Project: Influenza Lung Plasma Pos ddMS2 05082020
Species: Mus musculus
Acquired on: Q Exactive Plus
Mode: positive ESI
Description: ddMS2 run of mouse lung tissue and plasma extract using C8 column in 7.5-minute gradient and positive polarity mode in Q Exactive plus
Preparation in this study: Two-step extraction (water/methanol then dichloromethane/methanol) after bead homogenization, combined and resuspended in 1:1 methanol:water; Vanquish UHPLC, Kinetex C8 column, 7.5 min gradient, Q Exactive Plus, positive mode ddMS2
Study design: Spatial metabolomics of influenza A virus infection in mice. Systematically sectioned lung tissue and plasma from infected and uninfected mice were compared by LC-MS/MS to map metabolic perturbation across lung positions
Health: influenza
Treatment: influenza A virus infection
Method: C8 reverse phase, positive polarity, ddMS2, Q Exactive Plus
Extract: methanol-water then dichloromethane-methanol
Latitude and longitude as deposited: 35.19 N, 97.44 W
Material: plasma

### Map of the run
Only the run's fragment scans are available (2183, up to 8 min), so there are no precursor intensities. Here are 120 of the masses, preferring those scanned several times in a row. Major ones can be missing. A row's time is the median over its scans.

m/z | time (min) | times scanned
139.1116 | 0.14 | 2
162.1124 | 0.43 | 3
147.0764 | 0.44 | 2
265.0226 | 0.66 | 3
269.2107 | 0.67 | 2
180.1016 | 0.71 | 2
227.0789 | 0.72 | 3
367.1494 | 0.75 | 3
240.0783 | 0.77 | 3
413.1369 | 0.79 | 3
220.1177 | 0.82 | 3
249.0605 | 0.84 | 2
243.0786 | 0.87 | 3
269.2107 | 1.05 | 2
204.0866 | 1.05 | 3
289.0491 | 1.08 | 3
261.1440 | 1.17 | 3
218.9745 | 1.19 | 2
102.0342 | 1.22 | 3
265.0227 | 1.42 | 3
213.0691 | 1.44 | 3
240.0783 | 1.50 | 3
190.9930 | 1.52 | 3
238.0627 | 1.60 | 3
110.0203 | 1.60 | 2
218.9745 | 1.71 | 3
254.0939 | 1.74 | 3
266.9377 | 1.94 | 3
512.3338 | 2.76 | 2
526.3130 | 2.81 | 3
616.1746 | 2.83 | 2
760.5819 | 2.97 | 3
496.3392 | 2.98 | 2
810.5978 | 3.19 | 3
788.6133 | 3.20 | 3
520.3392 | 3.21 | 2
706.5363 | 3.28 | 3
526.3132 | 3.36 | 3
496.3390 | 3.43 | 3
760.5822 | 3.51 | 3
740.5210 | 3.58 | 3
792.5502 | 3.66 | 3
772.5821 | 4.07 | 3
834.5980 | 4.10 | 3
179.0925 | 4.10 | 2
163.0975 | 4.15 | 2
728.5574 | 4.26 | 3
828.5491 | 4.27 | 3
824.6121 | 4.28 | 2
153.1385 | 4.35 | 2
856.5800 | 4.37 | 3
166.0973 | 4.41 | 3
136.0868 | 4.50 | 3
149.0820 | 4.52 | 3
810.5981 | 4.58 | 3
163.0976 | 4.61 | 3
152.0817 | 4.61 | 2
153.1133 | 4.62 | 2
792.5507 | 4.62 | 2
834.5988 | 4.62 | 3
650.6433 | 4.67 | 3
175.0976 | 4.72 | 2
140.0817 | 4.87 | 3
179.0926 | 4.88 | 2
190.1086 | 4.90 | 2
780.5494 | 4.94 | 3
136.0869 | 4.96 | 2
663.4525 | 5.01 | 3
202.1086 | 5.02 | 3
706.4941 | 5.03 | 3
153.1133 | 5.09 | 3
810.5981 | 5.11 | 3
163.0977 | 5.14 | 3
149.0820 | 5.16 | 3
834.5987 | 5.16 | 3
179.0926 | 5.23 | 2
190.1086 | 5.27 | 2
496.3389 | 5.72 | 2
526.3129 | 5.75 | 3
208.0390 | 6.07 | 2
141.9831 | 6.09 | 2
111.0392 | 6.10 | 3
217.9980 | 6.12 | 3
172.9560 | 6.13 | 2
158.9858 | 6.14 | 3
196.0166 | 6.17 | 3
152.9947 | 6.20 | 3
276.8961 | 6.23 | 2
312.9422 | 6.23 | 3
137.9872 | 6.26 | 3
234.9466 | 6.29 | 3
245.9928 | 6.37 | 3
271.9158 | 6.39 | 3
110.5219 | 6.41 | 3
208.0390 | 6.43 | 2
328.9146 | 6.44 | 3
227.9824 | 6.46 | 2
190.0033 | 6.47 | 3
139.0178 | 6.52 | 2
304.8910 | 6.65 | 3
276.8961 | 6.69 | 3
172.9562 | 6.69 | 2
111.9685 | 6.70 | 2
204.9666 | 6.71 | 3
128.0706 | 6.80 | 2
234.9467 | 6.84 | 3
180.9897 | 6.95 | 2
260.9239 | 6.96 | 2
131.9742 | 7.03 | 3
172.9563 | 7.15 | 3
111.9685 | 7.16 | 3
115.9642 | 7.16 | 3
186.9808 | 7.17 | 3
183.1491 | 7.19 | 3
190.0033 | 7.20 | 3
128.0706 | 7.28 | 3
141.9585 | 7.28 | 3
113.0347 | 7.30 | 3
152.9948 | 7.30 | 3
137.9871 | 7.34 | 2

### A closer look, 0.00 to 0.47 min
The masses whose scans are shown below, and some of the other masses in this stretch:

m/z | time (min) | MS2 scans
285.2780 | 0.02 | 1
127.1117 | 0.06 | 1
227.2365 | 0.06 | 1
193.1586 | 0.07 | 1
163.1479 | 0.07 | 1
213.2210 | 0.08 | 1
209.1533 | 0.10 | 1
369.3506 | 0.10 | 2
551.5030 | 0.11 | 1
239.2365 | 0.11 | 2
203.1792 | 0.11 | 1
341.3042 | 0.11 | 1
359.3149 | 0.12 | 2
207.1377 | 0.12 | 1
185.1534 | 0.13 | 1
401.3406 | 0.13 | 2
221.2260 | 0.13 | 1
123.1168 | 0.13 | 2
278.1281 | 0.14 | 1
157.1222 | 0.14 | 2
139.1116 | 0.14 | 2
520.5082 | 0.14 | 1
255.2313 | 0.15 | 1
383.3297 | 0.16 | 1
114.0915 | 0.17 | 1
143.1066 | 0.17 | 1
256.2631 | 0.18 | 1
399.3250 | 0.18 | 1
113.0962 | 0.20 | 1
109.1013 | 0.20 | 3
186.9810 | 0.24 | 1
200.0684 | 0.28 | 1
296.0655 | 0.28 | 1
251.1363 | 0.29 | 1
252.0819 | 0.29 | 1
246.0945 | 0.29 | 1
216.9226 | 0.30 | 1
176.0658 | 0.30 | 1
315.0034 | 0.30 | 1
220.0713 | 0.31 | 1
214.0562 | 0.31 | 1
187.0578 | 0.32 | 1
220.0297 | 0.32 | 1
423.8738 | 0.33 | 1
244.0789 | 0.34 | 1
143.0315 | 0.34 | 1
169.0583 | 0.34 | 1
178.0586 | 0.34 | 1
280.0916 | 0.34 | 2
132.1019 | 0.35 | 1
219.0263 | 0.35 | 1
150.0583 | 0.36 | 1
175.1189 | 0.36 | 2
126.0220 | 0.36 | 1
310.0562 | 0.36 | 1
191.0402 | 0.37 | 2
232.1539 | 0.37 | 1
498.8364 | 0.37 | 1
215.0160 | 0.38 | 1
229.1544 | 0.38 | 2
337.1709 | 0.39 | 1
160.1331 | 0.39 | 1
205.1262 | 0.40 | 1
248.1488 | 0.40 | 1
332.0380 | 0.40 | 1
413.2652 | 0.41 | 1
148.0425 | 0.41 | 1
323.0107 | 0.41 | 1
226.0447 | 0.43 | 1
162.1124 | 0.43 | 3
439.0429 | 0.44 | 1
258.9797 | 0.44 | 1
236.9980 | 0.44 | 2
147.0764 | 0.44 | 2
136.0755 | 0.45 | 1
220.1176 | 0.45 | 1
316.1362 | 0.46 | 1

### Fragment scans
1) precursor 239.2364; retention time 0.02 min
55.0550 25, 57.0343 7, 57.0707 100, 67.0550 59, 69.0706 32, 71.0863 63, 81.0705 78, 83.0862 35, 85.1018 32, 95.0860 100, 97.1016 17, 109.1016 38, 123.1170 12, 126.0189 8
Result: The ion is C16H31O+. (p = 1.00). Likely class: Fatty Acyls.
Peak assignments: 123.1170 C9H15+ | 109.1016 C8H13+ | 97.1016 C7H13+ | 95.0860 C7H11+ | 85.1018 C6H13+ | 83.0862 C6H11+ | 81.0705 C6H9+ | 71.0863 C5H11+ | 69.0706 C5H9+ | 67.0550 C5H7+ | 57.0707 C4H9+ | 57.0343 C3H5O+ | 55.0550 C4H7+

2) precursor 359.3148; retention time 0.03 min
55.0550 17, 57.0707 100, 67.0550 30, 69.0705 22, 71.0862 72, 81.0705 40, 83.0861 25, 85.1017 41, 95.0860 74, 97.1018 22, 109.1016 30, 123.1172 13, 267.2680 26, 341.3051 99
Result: C21H42O4, seen as [M+H]+: MG 18:0. The spectrum gives chain length, not branching or attachment site. Belongs to monoacylglycerol.
Peak assignments: 341.3051 C21H41O3+ (H2O lost) | 123.1172 C9H15+ | 109.1016 C8H13+ | 97.1018 C7H13+ | 95.0860 C7H11+ | 85.1017 C6H13+ | 83.0861 C6H11+ | 81.0705 C6H9+ | 71.0862 C5H11+ | 69.0705 C5H9+ | 67.0550 C5H7+ | 57.0707 C4H9+ | 55.0550 C4H7+

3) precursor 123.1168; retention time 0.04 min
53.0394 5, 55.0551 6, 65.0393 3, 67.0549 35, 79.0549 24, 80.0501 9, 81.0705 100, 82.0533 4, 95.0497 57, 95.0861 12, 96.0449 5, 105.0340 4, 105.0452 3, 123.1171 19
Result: The ion is C9H15+. (p = 0.98).
Peak assignments: 123.1171 C9H15+ (precursor) | 95.0861 C7H11+ (C2H4 lost) | 81.0705 C6H9+ (C3H6 lost) | 79.0549 C6H7+ (C3H8 lost) | 67.0549 C5H7+ (C4H8 lost) | 55.0551 C4H7+ (C5H8 lost) | 53.0394 C4H5+ (C5H10 lost)

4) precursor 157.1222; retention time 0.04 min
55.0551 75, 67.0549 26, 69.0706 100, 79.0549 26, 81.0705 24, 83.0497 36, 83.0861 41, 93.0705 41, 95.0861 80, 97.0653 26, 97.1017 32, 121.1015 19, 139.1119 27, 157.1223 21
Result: Ion C9H17O2+, likely [M+H]+ of C9H16O2; structure open. (p = 0.95). Likely class: Lactones.
Possible structures for C9H16O2 [M+H]+ (probability): Hept-trans-2-en-1-yl acetate, CCCCC=CCOC(C)=O (7%) | hex-2-en-1-yl propanoate, CCCC=CCOC(=O)CC (6%) | Delta-nonalactone, CCCCC1CCCC(=O)O1 (4%) | Allyl hexanoate, C=CCOC(=O)CCCCC (3%) | something else (80%)
Peak assignments: 157.1223 C9H17O2+ (precursor) | 139.1119 C9H15O+ (H2O lost) | 121.1015 C9H13+ (2 H2O lost) | 97.1017 C7H13+ (C2H4O2 lost) | 97.0653 C6H9O+ (C3H8O lost) | 95.0861 C7H11+ (C2H6O2 lost) | 93.0705 C7H9+ | 83.0861 C6H11+ (C3H6O2 lost) | 83.0497 C5H7O+ (C4H10O lost) | 81.0705 C6H9+ (C3H8O2 lost) | 79.0549 C6H7+ | 69.0706 C5H9+ (C4H8O2 lost) | 67.0549 C5H7+ (C4H10O2 lost) | 55.0551 C4H7+

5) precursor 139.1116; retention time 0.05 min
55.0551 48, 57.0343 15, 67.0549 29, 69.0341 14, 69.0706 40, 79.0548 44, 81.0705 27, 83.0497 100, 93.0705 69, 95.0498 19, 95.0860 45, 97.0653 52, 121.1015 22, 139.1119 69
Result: Comes out with scan 4, and together they fit one molecule, C9H16O2, as [M+H]+ there and [M+H-H2O]+ here. So this ion is probably C9H15O+.
Peak assignments: 139.1119 C9H15O+ (precursor) | 121.1015 C9H13+ (H2O lost) | 97.0653 C6H9O+ (C3H6 lost) | 95.0860 C7H11+ (C2H4O lost) | 95.0498 C6H7O+ (C3H8 lost) | 93.0705 C7H9+ (C2H6O lost) | 83.0497 C5H7O+ (C4H8 lost) | 81.0705 C6H9+ (C3H6O lost) | 79.0548 C6H7+ (C3H8O lost) | 69.0706 C5H9+ (C4H6O lost) | 69.0341 C4H5O+ (C5H10 lost) | 67.0549 C5H7+ (C4H8O lost) | 57.0343 C3H5O+ (C6H10 lost) | 55.0551 C4H7+ (C5H8O lost)

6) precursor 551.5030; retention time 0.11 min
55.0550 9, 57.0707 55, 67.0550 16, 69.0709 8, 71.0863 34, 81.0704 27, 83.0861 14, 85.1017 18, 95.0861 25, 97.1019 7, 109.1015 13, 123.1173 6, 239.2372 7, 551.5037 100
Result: The ion is C35H67O4+. (p = 1.00). Likely class: Glycerolipids.
Peak assignments: 551.5037 C35H67O4+ (precursor) | 239.2372 C16H31O+ | 123.1173 C9H15+ | 109.1015 C8H13+ | 97.1019 C7H13+ | 95.0861 C7H11+ | 85.1017 C6H13+ | 83.0861 C6H11+ | 81.0704 C6H9+ | 71.0863 C5H11+ | 69.0709 C5H9+ | 67.0550 C5H7+ | 57.0707 C4H9+ | 55.0550 C4H7+

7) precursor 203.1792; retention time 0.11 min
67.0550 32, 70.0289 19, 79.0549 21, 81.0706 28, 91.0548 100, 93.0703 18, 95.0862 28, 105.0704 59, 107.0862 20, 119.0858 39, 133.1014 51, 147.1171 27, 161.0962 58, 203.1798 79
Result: The ion is C15H23+. (p = 1.00).
Peak assignments: 203.1798 C15H23+ (precursor) | 147.1171 C11H15+ (C4H8 lost) | 133.1014 C10H13+ (C5H10 lost) | 119.0858 C9H11+ (C6H12 lost) | 107.0862 C8H11+ (C7H12 lost) | 105.0704 C8H9+ (C7H14 lost) | 95.0862 C7H11+ | 93.0703 C7H9+ | 91.0548 C7H7+ | 81.0706 C6H9+ | 79.0549 C6H7+ | 67.0550 C5H7+

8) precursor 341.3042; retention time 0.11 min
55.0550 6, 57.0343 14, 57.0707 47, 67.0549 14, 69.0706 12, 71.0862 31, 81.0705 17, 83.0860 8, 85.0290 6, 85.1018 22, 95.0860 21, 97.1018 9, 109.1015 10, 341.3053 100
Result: Elutes with scan 2, and the two masses fit one molecule, C21H42O4, as [M+H]+ there and [M+H-H2O]+ here. Lipid MG 18:0 (C21H42O4, [M+H-H2O]+); chains and positions are not fixed. (p = 0.91).
Peak assignments: 341.3053 C21H41O3+ (precursor) | 109.1015 C8H13+ | 97.1018 C7H13+ | 95.0860 C7H11+ | 85.1018 C6H13+ | 85.0290 C4H5O2+ | 83.0860 C6H11+ | 81.0705 C6H9+ | 71.0862 C5H11+ | 69.0706 C5H9+ | 67.0549 C5H7+ | 57.0707 C4H9+ | 57.0343 C3H5O+ | 55.0550 C4H7+

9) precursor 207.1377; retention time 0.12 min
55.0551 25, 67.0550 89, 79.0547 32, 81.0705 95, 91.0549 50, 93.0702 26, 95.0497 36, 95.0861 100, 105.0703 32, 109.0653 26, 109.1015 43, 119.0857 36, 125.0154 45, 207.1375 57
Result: The ion is C13H19O2+. (p = 1.00).
Peak assignments: 207.1375 C13H19O2+ (precursor) | 119.0857 C9H11+ (C4H8O2 lost) | 109.1015 C8H13+ (C5H6O2 lost) | 109.0653 C7H9O+ (C6H10O lost) | 105.0703 C8H9+ | 95.0861 C7H11+ | 95.0497 C6H7O+ | 93.0702 C7H9+ | 91.0549 C7H7+ | 81.0705 C6H9+ | 79.0547 C6H7+ | 67.0550 C5H7+ | 55.0551 C4H7+

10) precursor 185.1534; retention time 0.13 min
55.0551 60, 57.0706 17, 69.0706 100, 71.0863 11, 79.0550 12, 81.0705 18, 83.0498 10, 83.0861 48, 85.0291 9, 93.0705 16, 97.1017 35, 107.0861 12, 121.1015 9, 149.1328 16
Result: Ion C11H21O2+, likely [M+H]+ of C11H20O2; structure open. (p = 0.83).
Possible structures for C11H20O2 [M+H]+ (probability): 3,7-dimethyloct-6-en-1-yl formate, CC(C)=CCCC(C)CCOC=O (14%) | something else (86%)
Peak assignments: 149.1328 C11H17+ (2 H2O lost) | 121.1015 C9H13+ | 107.0861 C8H11+ | 97.1017 C7H13+ (C4H8O2 lost) | 93.0705 C7H9+ | 85.0291 C4H5O2+ | 83.0861 C6H11+ | 83.0498 C5H7O+ | 81.0705 C6H9+ | 79.0550 C6H7+ | 71.0863 C5H11+ | 69.0706 C5H9+ | 57.0706 C4H9+ | 55.0551 C4H7+

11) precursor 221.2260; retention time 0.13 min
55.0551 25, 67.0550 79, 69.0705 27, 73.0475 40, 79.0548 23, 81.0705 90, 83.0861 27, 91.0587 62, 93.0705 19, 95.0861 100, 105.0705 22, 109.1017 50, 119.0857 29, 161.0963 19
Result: The ion is C16H29+. (p = 1.00).
Peak assignments: 109.1017 C8H13+ | 95.0861 C7H11+ | 93.0705 C7H9+ | 83.0861 C6H11+ | 81.0705 C6H9+ | 79.0548 C6H7+ | 69.0705 C5H9+ | 67.0550 C5H7+ | 55.0551 C4H7+

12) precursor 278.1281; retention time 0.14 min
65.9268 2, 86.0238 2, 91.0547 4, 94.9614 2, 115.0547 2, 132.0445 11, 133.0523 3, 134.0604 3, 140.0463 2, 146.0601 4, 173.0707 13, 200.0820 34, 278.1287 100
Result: Coelenteramine, Nc1ncc(-c2ccc(O)cc2)nc1Cc1ccccc1 or a close isomer (C17H15N3O, [M+H]+). (p = 0.97). Likely class: Phenols.
Possible structures for C17H15N3O [M+H]+ (probability): Coelenteramine, Nc1ncc(-c2ccc(O)cc2)nc1Cc1ccccc1 (48%) | something else (52%)
Peak assignments: 278.1287 C17H16N3O+ (precursor) | 200.0820 C11H10N3O+ (C6H6 lost) | 173.0707 C10H9N2O+ | 146.0601 C9H8NO+ | 134.0604 C8H8NO+ | 132.0445 C8H6NO+ | 115.0547 C9H7+ | 91.0547 C7H7+

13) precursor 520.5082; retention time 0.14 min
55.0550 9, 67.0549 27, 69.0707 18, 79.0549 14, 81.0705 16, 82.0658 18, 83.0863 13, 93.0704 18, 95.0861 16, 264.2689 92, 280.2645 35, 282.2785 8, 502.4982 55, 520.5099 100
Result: Lipid: Cer 18:1;O2/16:0 (C34H67NO3, [M+H-H2O]+).
Peak assignments: 520.5099 C34H66NO2+ (precursor) | 502.4982 C34H64NO+ (H2O lost) | 280.2645 C18H34NO+ | 264.2689 C18H34N+ | 95.0861 C7H11+ | 93.0704 C7H9+ | 83.0863 C6H11+ | 82.0658 C5H8N+ | 81.0705 C6H9+ | 79.0549 C6H7+ | 69.0707 C5H9+ | 67.0549 C5H7+ | 55.0550 C4H7+

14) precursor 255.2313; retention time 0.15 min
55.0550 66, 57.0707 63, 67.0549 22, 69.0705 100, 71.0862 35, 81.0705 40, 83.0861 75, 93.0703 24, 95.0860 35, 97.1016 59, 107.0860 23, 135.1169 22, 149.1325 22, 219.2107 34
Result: The ion is C16H31O2+. (p = 1.00). Likely class: Fatty Acyls.
Peak assignments: 219.2107 C16H27+ (2 H2O lost) | 135.1169 C10H15+ | 107.0860 C8H11+ | 97.1016 C7H13+ | 95.0860 C7H11+ | 93.0703 C7H9+ | 83.0861 C6H11+ | 81.0705 C6H9+ | 71.0862 C5H11+ | 69.0705 C5H9+ | 67.0549 C5H7+ | 57.0707 C4H9+ | 55.0550 C4H7+

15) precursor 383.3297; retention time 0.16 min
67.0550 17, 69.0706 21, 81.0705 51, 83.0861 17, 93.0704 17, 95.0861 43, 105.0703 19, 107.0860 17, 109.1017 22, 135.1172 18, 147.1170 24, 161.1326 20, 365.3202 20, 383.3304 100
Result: The ion is C27H43O+. (p = 1.00). Likely class: Steroids and steroid derivatives.
Peak assignments: 383.3304 C27H43O+ (precursor) | 365.3202 C27H41+ (H2O lost) | 161.1326 C12H17+ | 147.1170 C11H15+ | 135.1172 C10H15+ | 109.1017 C8H13+ | 107.0860 C8H11+ | 105.0703 C8H9+ | 95.0861 C7H11+ | 93.0704 C7H9+ | 83.0861 C6H11+ | 81.0705 C6H9+ | 69.0706 C5H9+ | 67.0550 C5H7+

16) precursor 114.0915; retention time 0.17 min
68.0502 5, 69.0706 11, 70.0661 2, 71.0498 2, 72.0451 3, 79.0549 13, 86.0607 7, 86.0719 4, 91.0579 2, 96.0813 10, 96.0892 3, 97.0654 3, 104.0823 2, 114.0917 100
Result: The ion is C6H12NO+. (p = 1.00).
Peak assignments: 114.0917 C6H12NO+ (precursor) | 97.0654 C6H9O+ (NH3 lost) | 96.0813 C6H10N+ (H2O lost) | 86.0607 C4H8NO+ (C2H4 lost) | 79.0549 C6H7+ (H2O + NH3 lost) | 72.0451 C3H6NO+ (C3H6 lost) | 71.0498 C4H7O+ (C2H5N lost) | 70.0661 C4H8N+ (C2H4O lost) | 69.0706 C5H9+ (CH3NO lost) | 68.0502 C4H6N+ (C2H6O lost)

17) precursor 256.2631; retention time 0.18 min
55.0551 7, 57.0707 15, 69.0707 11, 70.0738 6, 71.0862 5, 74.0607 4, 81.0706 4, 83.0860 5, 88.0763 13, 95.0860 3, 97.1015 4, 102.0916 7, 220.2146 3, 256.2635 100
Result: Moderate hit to Palmitamide, CCCCCCCCCCCCCCCC(N)=O; C16H33NO as [M+H]+. The formula is firmer than the structure. In shorthand, FA 16:0 amide. Chain isomers are possible. Class: Lipids and lipid-like molecules > Fatty Acyls.
Peak assignments: 256.2635 C16H34NO+ (precursor) | 102.0916 C5H12NO+ | 97.1015 C7H13+ | 95.0860 C7H11+ | 88.0763 C4H10NO+ | 83.0860 C6H11+ | 81.0706 C6H9+ | 74.0607 C3H8NO+ | 71.0862 C5H11+ | 69.0707 C5H9+ | 57.0707 C4H9+ | 55.0551 C4H7+

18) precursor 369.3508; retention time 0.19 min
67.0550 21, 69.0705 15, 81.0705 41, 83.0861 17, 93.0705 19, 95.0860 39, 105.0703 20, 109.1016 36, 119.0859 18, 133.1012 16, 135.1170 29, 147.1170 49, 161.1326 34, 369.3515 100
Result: The ion is C27H45+. (p = 1.00). Likely class: Steroids and steroid derivatives.
Peak assignments: 369.3515 C27H45+ (precursor) | 161.1326 C12H17+ | 147.1170 C11H15+ | 135.1170 C10H15+ | 133.1012 C10H13+ | 119.0859 C9H11+ | 109.1016 C8H13+ | 105.0703 C8H9+ | 95.0860 C7H11+ | 93.0705 C7H9+ | 83.0861 C6H11+ | 81.0705 C6H9+ | 69.0705 C5H9+ | 67.0550 C5H7+

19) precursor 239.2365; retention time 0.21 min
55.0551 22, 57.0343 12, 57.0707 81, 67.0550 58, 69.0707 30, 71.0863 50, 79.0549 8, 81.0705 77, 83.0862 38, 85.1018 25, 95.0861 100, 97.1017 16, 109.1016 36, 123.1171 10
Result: The ion is C16H31O+. (p = 1.00). Likely class: Fatty Acyls.
Peak assignments: 123.1171 C9H15+ | 109.1016 C8H13+ | 97.1017 C7H13+ | 95.0861 C7H11+ | 85.1018 C6H13+ | 83.0862 C6H11+ | 81.0705 C6H9+ | 79.0549 C6H7+ | 71.0863 C5H11+ | 69.0707 C5H9+ | 67.0550 C5H7+ | 57.0707 C4H9+ | 57.0343 C3H5O+ | 55.0551 C4H7+

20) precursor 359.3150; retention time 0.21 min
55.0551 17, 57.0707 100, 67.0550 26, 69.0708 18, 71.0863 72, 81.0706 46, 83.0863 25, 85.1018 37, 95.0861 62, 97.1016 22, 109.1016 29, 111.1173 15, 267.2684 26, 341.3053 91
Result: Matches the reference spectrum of MG 18:0: C21H42O4, ion [M+H]+. Class: monoacylglycerol.
Peak assignments: 341.3053 C21H41O3+ (H2O lost) | 267.2684 C18H35O+ (C3H8O3 lost) | 111.1173 C8H15+ | 109.1016 C8H13+ | 97.1016 C7H13+ | 95.0861 C7H11+ | 85.1018 C6H13+ | 83.0863 C6H11+ | 81.0706 C6H9+ | 71.0863 C5H11+ | 69.0708 C5H9+ | 67.0550 C5H7+ | 57.0707 C4H9+ | 55.0551 C4H7+

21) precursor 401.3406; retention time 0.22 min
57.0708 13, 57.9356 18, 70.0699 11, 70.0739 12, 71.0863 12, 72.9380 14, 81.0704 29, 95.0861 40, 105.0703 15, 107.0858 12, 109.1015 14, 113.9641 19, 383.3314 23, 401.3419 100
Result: The ion is C27H45O2+. (p = 1.00). Likely class: Steroids and steroid derivatives.
Peak assignments: 401.3419 C27H45O2+ (precursor) | 383.3314 C27H43O+ (H2O lost) | 109.1015 C8H13+ | 107.0858 C8H11+ | 105.0703 C8H9+ | 95.0861 C7H11+ | 81.0704 C6H9+ | 71.0863 C5H11+ | 57.0708 C4H9+

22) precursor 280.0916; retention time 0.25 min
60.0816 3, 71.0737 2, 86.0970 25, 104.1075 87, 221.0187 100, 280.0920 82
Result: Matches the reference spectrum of Glycero-3-phosphocholine. Formula C8H20NO6P, ion [M+Na]+, structure C[N+](C)(C)CCOP(=O)([O-])OCC(O)CO. Compound class: Lipids and lipid-like molecules > Glycerophospholipids.
Peak assignments: 280.0920 C8H20NNaO6P+ (precursor) | 221.0187 C5H11NaO6P+ from *CCOP(=O)([O-])OCC(O)CO | 104.1075 C5H14NO+ choline | 86.0970 C5H12N+ | 60.0816 C3H10N+ protonated trimethylamine

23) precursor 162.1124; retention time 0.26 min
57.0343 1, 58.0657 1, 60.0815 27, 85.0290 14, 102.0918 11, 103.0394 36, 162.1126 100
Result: The ion is C7H16NO3+. (p = 1.00).
Peak assignments: 162.1126 C7H16NO3+ (precursor) | 103.0394 C4H7O3+ (C3H9N lost) | 102.0918 C5H12NO+ (C2H4O2 lost) | 85.0290 C4H5O2+ | 60.0815 C3H10N+ | 57.0343 C3H5O+

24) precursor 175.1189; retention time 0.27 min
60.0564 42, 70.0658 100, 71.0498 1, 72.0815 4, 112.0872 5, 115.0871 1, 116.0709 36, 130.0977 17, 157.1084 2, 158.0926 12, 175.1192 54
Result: Neutral formula C6H14N4O2 ([M+H]+); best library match Arginine, SMILES N=C(N)NCCCC(N)C(=O)O. (Organic acids and derivatives > Carboxylic acids and derivatives).
Peak assignments: 175.1192 C6H15N4O2+ (precursor) | 158.0926 C6H12N3O2+ (NH3 lost) | 130.0977 C5H12N3O+ (CH3NO lost) | 116.0709 C5H10NO2+ from *CCCC(N)C(=O)O | 115.0871 C5H11N2O+ (CH4N2O lost) | 112.0872 C5H10N3+ (CH5NO2 lost) | 72.0815 C4H10N+ | 71.0498 C4H7O+ | 70.0658 C4H8N+

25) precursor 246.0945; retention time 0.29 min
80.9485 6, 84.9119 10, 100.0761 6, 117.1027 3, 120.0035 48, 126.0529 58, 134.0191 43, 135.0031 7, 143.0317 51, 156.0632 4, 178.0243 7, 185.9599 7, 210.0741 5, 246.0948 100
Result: Ion C8H17NNaO6+, likely [M+Na]+ of C8H17NO6; structure open.

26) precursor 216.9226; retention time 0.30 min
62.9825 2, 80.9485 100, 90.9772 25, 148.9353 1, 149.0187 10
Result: Probably not a sample metabolite as such: salt cluster ion, C2H2O4ClNa4+. (p = 0.97)

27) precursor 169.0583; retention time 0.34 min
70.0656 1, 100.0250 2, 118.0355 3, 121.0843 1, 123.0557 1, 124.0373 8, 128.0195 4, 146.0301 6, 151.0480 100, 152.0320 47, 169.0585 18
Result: [M+Na]+ of C5H10N2O3: Glutamine, NC(=O)CCC(N)C(=O)O. (p = 0.93). Likely class: Carboxylic acids and derivatives.
Possible structures for C5H10N2O3 [M+Na]+ (probability): Glutamine, NC(=O)CCC(N)C(=O)O (93%) | something else (7%)
Peak assignments: 169.0585 C5H10N2NaO3+ (precursor) | 152.0320 C5H7NNaO3+ (NH3 lost) | 151.0480 C5H8N2NaO2+ (H2O lost) | 124.0373 C4H7NNaO2+ (CH3NO lost)

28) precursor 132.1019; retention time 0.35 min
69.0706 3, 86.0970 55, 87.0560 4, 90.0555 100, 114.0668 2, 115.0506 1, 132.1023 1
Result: Ion C6H14NO2+, likely [M+H]+ of C6H13NO2; structure open. (p = 0.98). Likely class: Carboxylic acids and derivatives.
Possible structures for C6H13NO2 [M+H]+ (probability): 2-(propan-2-ylamino)propanoic acid, CC(C)NC(C)C(=O)O (5%) | Leucine, CC(C)CC(N)C(=O)O (5%) | something else (90%)
Peak assignments: 132.1023 C6H14NO2+ (precursor) | 90.0555 C3H8NO2+ (C3H6 lost) | 86.0970 C5H12N+ (CH2O2 lost)

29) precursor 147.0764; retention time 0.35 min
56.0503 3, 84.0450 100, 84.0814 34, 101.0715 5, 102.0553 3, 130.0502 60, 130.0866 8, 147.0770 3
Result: Level 2: Glutamine | C5H10N2O3 | [M+H]+ | N=C(O)CCC(N)C(=O)O. (Carboxylic acids and derivatives).
Peak assignments: 147.0770 C5H11N2O3+ (precursor) | 130.0502 C5H8NO3+ (NH3 lost) | 102.0553 C4H8NO2+ (CH3NO lost) | 101.0715 C4H9N2O+ (CH2O2 lost) | 84.0450 C4H6NO+ (CH5NO2 lost) | 56.0503 C3H6N+ (C2H5NO3 lost)

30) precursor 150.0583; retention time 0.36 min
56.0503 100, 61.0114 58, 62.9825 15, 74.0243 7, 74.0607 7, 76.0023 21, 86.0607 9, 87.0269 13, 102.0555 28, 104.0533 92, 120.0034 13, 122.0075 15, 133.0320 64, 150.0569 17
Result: [M+H]+ of Methionine (C5H11NO2S); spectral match. CSCCC(N)C(=O)O. Compound class: Carboxylic acids and derivatives.
Peak assignments: 133.0320 C5H9O2S+ (NH3 lost) | 104.0533 C4H10NS+ (CH2O2 lost) | 102.0555 C4H8NO2+ (CH4S lost) | 87.0269 C4H7S+ (CH5NO2 lost) | 74.0607 C3H8NO+ (C2H4OS lost) | 74.0243 C2H4NO2+ (C3H8S lost) | 61.0114 C2H5S+ (C3H7NO2 lost) | 56.0503 C3H6N+ (C2H6O2S lost)

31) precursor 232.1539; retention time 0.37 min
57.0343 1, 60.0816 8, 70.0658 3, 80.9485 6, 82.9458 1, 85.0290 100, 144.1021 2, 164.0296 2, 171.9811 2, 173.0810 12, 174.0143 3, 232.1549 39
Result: Level 3: CAR 4:0 | C11H21NO4 | [M+H]+.
Peak assignments: 232.1549 C11H22NO4+ (precursor) | 173.0810 C8H13O4+ (C3H9N lost) | 85.0290 C4H5O2+ | 60.0816 C3H10N+

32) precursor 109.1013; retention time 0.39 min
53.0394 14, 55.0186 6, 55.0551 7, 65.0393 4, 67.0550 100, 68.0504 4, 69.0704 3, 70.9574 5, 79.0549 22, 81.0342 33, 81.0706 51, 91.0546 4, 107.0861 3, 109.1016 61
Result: The ion is C8H13+. (p = 1.00).
Peak assignments: 109.1016 C8H13+ (precursor) | 81.0706 C6H9+ (C2H4 lost) | 79.0549 C6H7+ (C2H6 lost) | 67.0550 C5H7+ (C3H6 lost) | 55.0551 C4H7+ (C4H6 lost) | 53.0394 C4H5+ (C4H8 lost)

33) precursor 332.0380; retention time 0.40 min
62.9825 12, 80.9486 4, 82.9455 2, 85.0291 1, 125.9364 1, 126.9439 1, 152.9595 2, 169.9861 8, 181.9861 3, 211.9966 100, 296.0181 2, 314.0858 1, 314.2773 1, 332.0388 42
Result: Candidate ion formulas, none certain: C9H19NO6PS2+, score 0.61. Top candidate: [M+H]+ of C9H18NO6PS2. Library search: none.

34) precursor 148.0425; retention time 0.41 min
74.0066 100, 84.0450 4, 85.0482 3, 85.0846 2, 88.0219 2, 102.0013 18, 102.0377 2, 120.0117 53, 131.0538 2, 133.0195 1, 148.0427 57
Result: The ion is C5H10NO2S+. (p = 0.94). Likely class: Carboxylic acids and derivatives.
Peak assignments: 148.0427 C5H10NO2S+ (precursor) | 120.0117 C3H6NO2S+ (C2H4 lost) | 102.0013 C3H4NOS+ (C2H6O lost) | 74.0066 C2H4NS+ (C3H6O2 lost)

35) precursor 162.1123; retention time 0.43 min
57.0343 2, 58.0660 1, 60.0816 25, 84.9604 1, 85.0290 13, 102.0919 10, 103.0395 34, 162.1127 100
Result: The ion is C7H16NO3+. (p = 1.00).
Peak assignments: 162.1127 C7H16NO3+ (precursor) | 103.0395 C4H7O3+ (C3H9N lost) | 102.0919 C5H12NO+ (C2H4O2 lost) | 85.0290 C4H5O2+ | 60.0816 C3H10N+ | 57.0343 C3H5O+

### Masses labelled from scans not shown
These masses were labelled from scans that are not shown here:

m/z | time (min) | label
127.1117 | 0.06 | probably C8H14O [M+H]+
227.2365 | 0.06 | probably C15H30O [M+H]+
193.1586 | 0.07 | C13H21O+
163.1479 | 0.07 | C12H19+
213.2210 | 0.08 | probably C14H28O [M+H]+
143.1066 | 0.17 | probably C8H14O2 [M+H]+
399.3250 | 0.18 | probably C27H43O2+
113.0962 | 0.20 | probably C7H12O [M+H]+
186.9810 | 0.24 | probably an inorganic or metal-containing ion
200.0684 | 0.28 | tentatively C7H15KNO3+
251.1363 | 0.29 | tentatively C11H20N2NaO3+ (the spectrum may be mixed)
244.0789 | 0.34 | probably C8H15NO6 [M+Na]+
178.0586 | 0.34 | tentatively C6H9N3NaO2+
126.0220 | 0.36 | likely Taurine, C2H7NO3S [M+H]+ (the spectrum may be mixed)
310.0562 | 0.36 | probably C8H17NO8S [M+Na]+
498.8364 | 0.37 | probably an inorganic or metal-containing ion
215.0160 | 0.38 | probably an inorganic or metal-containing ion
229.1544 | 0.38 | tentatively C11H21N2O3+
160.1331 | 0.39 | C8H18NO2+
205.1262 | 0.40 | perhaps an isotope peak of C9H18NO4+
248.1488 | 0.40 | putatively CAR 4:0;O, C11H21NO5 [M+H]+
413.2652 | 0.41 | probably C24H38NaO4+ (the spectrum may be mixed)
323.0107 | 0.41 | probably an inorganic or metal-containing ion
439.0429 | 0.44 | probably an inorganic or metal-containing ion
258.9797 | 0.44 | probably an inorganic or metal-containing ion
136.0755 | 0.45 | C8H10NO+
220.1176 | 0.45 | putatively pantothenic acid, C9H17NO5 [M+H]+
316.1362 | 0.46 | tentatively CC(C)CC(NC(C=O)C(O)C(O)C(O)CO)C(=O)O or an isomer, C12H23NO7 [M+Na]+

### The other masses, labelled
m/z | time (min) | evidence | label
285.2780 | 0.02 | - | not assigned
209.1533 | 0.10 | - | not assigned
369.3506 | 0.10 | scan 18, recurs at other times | C27H45+ (perhaps background, or a peak's tail)
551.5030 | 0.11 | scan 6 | C35H67O4+
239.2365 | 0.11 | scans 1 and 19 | C16H31O+
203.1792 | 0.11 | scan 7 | C15H23+
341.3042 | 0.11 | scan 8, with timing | probably [M+H-H2O]+ of the molecule that gives 359.3149 (putatively MG 18:0)
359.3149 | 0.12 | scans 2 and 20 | putatively MG 18:0, C21H42O4 [M+H]+
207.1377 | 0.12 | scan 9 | C13H19O2+
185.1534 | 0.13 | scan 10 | probably C11H20O2 [M+H]+
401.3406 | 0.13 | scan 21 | C27H45O2+
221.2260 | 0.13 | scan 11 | C16H29+
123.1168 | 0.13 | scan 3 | C9H15+
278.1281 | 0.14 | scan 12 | Coelenteramine or an isomer, C17H15N3O [M+H]+
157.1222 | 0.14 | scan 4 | probably C9H16O2 [M+H]+
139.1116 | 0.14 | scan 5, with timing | probably [M+H-H2O]+ of the molecule that gives 157.1222 (C9H16O2)
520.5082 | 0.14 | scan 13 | Cer 18:1;O2/16:0, C34H67NO3 [M+H-H2O]+
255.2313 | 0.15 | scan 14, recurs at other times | C16H31O2+ (perhaps background, or a peak's tail)
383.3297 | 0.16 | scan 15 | C27H43O+
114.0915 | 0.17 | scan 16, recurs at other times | C6H12NO+ (perhaps background, or a peak's tail)
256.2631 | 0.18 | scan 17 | tentatively Palmitamide or an isomer, C16H33NO [M+H]+, usually a lab contaminant
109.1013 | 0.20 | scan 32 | C8H13+
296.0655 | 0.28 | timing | probably [M+K]+ of the molecule that gives 280.0916 (putatively Glycero-3-phosphocholine)
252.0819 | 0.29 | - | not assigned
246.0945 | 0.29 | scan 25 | probably C8H17NO6 [M+Na]+
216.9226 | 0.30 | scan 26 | probably a salt cluster ion
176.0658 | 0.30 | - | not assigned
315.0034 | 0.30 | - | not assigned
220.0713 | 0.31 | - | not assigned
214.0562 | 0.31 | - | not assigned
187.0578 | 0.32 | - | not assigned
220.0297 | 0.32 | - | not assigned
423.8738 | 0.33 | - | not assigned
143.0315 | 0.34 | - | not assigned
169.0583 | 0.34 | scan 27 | Glutamine, C5H10N2O3 [M+Na]+
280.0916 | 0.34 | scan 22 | putatively Glycero-3-phosphocholine, C8H20NO6P [M+Na]+
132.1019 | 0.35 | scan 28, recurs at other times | probably C6H13NO2 [M+H]+ (perhaps background, or a peak's tail)
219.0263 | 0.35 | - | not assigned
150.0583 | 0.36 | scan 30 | putatively Methionine, C5H11NO2S [M+H]+
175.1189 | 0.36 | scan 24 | putatively Arginine, C6H14N4O2 [M+H]+
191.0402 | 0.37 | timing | probably [M+2Na-H]+ of the molecule that gives 147.0764 (putatively Glutamine)
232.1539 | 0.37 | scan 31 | CAR 4:0, C11H21NO4 [M+H]+
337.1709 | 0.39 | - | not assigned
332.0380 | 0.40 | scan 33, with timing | probably [M+2Na-H]+ of the molecule that gives 310.0562 (C8H17NO8S)
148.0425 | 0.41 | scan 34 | C5H10NO2S+
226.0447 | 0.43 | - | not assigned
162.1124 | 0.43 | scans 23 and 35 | C7H16NO3+
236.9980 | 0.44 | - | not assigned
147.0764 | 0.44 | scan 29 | putatively Glutamine, C5H10N2O3 [M+H]+

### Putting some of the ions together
- At 0.12 min, 2 masses probably come from one molecule, putatively MG 18:0 (C21H42O4): 359.3149 [M+H]+ and 341.3042 [M+H-H2O]+.
- At 0.14 min, 2 masses probably come from one molecule, C9H16O2: 157.1222 [M+H]+ and 139.1116 [M+H-H2O]+.
- At 0.34 min, 2 masses probably come from one molecule, putatively Glycero-3-phosphocholine (C8H20NO6P): 280.0916 [M+Na]+ and 296.0655 [M+K]+.
- At 0.36 min, 2 masses probably come from one molecule, C8H17NO8S: 310.0562 [M+Na]+ and 332.0380 [M+2Na-H]+.
- At 0.44 min, 2 masses probably come from one molecule, putatively Glutamine (C5H10N2O3): 147.0764 [M+H]+ and 191.0402 [M+2Na-H]+.